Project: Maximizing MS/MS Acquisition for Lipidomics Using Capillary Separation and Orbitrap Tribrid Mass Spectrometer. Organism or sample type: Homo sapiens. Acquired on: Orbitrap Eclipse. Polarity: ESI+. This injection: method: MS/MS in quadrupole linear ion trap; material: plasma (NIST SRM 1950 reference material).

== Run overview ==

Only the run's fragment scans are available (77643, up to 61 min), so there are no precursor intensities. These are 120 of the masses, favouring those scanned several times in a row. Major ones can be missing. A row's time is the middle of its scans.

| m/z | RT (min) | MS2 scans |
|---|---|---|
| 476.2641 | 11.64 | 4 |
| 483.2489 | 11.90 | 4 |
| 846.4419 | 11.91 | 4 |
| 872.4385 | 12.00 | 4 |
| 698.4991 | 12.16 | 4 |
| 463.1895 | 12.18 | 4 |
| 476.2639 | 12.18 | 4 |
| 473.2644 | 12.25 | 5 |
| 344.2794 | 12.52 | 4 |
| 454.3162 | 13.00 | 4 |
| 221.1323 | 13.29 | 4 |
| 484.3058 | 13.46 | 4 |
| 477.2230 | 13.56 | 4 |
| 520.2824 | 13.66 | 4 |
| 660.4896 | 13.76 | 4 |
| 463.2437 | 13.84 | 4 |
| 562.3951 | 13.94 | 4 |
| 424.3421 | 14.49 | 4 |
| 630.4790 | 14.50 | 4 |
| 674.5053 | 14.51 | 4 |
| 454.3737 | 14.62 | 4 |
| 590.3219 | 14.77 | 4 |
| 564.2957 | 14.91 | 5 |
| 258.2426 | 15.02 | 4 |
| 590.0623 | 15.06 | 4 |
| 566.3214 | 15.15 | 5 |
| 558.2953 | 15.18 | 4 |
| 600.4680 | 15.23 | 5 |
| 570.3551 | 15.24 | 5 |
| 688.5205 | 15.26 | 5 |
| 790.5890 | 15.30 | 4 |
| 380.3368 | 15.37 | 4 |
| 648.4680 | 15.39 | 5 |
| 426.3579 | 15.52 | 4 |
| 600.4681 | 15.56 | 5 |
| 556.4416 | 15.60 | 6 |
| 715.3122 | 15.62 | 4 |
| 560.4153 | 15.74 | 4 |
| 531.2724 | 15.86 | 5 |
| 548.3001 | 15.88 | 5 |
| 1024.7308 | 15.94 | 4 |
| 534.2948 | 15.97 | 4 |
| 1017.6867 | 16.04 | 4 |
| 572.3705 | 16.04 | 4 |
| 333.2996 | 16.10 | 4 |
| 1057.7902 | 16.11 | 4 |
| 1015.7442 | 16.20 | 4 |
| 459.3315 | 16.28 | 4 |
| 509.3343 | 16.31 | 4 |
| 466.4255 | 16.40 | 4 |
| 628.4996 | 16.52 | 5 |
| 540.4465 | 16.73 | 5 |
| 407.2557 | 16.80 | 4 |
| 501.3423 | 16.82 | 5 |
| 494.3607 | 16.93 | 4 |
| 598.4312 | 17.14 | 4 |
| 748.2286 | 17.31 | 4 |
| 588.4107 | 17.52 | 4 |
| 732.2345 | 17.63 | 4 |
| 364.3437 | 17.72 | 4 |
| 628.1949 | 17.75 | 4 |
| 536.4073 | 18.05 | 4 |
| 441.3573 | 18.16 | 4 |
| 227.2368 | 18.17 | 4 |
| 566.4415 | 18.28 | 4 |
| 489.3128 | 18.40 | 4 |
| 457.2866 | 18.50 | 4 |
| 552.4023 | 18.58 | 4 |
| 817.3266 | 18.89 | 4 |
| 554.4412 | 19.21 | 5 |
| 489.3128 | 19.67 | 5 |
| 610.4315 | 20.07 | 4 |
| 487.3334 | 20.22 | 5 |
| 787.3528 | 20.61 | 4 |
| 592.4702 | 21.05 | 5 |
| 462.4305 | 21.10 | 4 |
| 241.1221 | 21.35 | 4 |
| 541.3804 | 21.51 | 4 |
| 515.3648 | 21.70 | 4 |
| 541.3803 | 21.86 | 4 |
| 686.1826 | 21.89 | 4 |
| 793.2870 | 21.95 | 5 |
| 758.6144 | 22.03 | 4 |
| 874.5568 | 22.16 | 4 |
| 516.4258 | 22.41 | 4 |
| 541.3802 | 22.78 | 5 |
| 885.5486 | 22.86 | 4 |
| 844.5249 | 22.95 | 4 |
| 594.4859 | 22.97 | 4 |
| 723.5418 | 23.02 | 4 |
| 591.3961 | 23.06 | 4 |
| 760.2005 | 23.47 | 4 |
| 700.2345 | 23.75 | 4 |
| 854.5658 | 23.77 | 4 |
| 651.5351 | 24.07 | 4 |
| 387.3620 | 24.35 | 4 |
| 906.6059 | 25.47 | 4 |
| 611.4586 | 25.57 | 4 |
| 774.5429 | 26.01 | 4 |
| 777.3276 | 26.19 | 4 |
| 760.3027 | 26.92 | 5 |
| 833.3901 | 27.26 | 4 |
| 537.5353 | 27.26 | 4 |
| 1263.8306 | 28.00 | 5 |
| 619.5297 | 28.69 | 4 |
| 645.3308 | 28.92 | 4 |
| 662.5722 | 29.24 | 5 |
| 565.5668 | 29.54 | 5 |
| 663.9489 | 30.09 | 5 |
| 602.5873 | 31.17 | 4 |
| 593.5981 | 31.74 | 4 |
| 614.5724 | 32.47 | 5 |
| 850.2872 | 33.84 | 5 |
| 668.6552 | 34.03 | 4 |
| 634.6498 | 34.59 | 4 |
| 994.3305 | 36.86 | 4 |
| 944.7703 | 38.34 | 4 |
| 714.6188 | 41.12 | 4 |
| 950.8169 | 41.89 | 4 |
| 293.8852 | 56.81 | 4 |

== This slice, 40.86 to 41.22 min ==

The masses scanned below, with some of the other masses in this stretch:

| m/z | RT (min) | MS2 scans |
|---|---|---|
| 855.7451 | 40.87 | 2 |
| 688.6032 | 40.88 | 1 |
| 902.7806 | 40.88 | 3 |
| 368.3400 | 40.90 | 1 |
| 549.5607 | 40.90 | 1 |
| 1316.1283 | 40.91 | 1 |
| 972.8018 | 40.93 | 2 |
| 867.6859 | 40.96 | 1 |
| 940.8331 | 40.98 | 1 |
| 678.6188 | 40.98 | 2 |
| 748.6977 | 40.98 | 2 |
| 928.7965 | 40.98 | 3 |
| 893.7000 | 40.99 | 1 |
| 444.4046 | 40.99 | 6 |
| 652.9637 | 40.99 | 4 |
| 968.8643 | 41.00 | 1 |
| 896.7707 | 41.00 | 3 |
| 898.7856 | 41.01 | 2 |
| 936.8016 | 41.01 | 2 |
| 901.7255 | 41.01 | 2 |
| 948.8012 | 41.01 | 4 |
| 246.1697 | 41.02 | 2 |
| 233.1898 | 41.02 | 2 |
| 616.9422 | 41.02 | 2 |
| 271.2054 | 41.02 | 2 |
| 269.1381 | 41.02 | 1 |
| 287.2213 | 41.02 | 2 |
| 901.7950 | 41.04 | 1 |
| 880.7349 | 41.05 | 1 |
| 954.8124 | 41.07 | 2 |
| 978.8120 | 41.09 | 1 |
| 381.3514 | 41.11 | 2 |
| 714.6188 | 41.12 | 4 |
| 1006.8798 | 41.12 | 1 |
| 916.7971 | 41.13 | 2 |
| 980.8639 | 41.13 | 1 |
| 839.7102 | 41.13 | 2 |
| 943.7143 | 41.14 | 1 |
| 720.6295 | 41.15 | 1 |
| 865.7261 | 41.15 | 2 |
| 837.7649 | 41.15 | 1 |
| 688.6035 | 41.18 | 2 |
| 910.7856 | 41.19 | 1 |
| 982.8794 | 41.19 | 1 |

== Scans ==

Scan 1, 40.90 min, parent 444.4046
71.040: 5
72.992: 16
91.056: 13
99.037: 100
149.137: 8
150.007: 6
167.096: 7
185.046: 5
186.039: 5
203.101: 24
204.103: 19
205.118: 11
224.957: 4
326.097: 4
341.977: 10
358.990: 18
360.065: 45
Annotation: Ion formula probably C26H54NO4+. Some main peaks are unassigned, so the spectrum may be mixed.

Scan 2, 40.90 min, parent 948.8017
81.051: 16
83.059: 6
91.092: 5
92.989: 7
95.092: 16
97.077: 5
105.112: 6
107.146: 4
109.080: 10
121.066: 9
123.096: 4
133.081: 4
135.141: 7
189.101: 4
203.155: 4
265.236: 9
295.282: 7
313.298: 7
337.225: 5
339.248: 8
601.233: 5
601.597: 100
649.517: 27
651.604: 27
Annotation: Ion formula C61H106NO6+; adduct and structure open.

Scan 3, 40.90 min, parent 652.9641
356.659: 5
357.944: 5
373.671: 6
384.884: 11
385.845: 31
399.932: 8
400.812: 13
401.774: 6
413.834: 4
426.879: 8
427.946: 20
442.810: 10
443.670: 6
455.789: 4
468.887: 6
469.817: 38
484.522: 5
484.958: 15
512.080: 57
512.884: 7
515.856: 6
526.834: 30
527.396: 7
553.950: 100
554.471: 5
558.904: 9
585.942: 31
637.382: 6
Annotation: Reads as inorganic or metal-containing ion. (p = 0.65)

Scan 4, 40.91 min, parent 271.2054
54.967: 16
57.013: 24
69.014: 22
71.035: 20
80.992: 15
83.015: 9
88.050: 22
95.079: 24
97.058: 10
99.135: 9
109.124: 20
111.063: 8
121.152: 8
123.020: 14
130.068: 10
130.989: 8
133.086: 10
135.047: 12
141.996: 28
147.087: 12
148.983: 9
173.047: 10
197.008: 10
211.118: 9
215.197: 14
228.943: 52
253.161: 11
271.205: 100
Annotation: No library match. No formula scored well.

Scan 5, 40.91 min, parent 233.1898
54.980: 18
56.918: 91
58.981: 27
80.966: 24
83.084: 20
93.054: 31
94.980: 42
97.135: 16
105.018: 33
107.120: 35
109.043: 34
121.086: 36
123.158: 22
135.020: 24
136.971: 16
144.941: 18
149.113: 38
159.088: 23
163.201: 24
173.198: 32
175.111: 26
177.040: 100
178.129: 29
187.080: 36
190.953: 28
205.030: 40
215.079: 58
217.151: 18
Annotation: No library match. No formula scored well.

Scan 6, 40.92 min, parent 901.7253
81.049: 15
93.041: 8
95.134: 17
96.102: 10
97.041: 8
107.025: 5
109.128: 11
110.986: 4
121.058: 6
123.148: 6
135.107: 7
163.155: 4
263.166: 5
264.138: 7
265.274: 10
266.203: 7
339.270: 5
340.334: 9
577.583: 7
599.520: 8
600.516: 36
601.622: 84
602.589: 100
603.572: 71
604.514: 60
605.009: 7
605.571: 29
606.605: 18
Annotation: Ion formula probably C57H98NaO6+.

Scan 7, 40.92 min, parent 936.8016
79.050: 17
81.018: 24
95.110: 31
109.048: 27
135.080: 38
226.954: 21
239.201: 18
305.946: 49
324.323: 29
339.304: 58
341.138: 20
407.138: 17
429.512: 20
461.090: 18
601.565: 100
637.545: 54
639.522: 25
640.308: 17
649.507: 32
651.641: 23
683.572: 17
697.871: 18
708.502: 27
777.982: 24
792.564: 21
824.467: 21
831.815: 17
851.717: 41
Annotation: Ion formula C60H106NO6+; adduct and structure open.

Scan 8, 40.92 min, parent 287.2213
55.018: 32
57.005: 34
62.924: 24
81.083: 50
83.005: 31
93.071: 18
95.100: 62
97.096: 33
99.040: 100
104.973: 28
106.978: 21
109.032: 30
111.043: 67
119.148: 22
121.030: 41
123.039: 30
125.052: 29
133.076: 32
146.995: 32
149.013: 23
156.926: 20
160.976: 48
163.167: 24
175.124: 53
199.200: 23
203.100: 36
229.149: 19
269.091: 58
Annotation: Ion formula probably C16H31O4+. Some main peaks are unassigned, so the spectrum may be mixed.

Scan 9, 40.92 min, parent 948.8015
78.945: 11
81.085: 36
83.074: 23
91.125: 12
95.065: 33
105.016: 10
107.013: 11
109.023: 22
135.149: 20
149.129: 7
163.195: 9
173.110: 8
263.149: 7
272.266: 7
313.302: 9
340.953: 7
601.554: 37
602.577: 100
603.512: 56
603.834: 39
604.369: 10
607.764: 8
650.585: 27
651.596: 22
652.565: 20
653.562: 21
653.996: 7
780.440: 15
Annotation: Ion formula C61H106NO6+; adduct and structure open.

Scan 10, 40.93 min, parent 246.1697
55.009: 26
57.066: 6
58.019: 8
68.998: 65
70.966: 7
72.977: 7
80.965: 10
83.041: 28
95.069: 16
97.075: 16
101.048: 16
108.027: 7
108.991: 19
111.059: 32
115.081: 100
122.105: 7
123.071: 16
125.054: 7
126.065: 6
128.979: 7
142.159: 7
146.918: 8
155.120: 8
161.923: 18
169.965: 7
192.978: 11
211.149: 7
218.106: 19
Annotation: Ion formula probably C12H24NO4+. Some main peaks are unassigned, so the spectrum may be mixed.

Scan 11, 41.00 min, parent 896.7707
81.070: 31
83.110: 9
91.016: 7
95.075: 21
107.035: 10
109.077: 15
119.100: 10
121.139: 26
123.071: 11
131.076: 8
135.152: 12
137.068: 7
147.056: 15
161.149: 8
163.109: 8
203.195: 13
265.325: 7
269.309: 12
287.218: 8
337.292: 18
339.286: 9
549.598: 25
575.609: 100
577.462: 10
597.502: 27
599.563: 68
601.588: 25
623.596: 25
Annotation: Ion formula C57H102NO6+; adduct and structure open. (p = 0.97). Class: Glycerolipids.
Fragment ions: 623.596 = C40H79O4+; 601.588 = C41H77O2+; 599.563 = C40H73NO2+•; 575.609 = C40H79O+; 81.070 = C6H9+

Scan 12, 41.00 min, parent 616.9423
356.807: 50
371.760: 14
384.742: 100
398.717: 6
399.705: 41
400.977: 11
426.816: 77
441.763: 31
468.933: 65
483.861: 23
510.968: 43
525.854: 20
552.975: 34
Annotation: Reads as inorganic or metal-containing ion. (p = 0.65)

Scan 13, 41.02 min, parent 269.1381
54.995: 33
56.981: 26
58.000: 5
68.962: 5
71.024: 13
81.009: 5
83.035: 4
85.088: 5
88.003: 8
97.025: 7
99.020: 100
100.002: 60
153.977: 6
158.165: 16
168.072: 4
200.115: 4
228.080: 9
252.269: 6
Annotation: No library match. No formula scored well.

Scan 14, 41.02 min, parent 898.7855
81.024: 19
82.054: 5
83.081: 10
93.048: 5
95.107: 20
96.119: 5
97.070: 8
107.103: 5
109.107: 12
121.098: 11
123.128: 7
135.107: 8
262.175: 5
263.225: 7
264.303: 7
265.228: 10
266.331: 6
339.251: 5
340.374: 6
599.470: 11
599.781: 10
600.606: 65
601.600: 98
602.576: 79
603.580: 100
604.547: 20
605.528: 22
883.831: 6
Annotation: Ion formula probably C57H104NO6+.

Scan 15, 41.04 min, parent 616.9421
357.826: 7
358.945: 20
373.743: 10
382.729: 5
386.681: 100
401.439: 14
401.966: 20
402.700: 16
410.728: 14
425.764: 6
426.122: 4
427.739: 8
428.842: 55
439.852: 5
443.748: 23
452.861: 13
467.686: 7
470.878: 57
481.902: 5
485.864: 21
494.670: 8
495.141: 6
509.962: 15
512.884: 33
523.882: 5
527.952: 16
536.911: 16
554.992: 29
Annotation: Reads as inorganic or metal-containing ion. (p = 0.65)

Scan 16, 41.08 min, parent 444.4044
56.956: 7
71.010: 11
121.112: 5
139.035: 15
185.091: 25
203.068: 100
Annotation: Ion formula probably C26H54NO4+. A better scan would help confirm this. Some main peaks are unassigned, so the spectrum may be mixed.

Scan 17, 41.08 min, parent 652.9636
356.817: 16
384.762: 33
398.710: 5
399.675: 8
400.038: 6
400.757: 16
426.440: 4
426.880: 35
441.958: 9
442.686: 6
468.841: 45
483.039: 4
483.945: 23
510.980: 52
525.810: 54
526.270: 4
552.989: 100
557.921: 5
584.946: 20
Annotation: Reads as inorganic or metal-containing ion. (p = 0.65)

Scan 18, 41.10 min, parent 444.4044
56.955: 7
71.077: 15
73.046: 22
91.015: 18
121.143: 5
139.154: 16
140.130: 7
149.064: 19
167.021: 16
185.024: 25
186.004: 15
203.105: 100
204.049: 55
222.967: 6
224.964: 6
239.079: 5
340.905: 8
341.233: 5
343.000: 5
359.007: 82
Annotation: Ion formula probably C26H54NO4+. Some main peaks are unassigned, so the spectrum may be mixed.

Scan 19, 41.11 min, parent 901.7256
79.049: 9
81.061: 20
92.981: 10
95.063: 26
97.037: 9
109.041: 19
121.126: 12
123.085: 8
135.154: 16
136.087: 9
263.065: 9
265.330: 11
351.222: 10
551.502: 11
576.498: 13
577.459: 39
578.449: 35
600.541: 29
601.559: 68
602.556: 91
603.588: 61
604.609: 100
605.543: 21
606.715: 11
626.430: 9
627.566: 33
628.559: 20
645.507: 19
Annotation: Ion formula probably C57H98NaO6+.

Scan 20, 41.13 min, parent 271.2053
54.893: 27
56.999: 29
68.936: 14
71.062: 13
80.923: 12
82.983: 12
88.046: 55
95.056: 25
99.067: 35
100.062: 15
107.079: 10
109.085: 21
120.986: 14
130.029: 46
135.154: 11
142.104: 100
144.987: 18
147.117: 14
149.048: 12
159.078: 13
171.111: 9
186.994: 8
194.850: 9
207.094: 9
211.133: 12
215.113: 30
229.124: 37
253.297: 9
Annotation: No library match. No formula scored well.

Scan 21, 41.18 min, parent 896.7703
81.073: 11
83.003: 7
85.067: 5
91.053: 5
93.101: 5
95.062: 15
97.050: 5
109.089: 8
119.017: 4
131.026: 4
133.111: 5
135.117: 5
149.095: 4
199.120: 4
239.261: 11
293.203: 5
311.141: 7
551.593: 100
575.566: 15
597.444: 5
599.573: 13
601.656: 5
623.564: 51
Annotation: Ion formula probably C57H102NO6+.

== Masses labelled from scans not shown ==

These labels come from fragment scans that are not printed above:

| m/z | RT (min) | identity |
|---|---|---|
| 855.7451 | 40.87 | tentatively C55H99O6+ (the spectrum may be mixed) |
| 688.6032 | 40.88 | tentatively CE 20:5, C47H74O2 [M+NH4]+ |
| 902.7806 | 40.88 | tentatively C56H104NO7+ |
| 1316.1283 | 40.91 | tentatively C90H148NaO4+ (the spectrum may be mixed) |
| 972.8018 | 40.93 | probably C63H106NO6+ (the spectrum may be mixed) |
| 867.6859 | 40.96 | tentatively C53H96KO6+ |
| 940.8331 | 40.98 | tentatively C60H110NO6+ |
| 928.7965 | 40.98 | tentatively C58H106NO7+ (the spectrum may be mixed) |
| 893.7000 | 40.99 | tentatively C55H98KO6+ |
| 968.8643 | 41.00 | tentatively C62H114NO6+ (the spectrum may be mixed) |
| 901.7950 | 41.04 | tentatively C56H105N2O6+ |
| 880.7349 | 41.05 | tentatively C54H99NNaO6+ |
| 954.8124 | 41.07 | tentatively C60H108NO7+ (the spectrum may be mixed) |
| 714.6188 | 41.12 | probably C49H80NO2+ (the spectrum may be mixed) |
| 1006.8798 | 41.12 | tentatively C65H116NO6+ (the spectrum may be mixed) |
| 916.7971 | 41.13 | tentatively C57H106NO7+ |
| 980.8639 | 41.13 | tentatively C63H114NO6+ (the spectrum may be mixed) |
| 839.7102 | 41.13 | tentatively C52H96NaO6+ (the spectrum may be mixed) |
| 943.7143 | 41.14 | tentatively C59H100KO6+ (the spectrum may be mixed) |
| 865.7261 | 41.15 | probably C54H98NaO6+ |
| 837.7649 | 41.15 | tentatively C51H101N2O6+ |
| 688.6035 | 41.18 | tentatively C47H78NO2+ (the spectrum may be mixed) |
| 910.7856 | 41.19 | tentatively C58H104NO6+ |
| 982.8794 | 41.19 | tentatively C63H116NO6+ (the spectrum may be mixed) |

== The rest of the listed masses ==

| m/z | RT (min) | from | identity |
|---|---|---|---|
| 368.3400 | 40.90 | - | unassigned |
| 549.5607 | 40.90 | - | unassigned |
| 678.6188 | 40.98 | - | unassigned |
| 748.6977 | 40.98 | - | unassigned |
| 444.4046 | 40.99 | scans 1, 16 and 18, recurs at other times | tentatively C26H54NO4+ (the spectrum may be mixed) (perhaps background, or a peak's tail) |
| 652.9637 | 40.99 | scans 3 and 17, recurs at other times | probably an inorganic or metal-containing ion (perhaps background, or a peak's tail) |
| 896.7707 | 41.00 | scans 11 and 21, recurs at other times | C57H102NO6+ (perhaps background, or a peak's tail) |
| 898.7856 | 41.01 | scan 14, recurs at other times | tentatively C57H104NO6+ (perhaps background, or a peak's tail) |
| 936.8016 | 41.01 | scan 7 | probably C60H106NO6+ |
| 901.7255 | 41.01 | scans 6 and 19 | tentatively C57H98NaO6+ |
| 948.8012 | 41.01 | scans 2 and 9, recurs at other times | probably C61H106NO6+ (perhaps background, or a peak's tail) |
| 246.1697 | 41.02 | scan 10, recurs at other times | tentatively C12H24NO4+ (the spectrum may be mixed) (perhaps background, or a peak's tail) |
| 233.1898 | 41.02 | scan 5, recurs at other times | unassigned (perhaps background, or a peak's tail) |
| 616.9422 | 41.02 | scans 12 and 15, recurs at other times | probably an inorganic or metal-containing ion (perhaps background, or a peak's tail) |
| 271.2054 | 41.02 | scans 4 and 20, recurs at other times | unassigned (perhaps background, or a peak's tail) |
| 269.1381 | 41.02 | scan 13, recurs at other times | unassigned (perhaps background, or a peak's tail) |
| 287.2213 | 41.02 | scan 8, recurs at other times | tentatively C16H31O4+ (the spectrum may be mixed) (perhaps background, or a peak's tail) |
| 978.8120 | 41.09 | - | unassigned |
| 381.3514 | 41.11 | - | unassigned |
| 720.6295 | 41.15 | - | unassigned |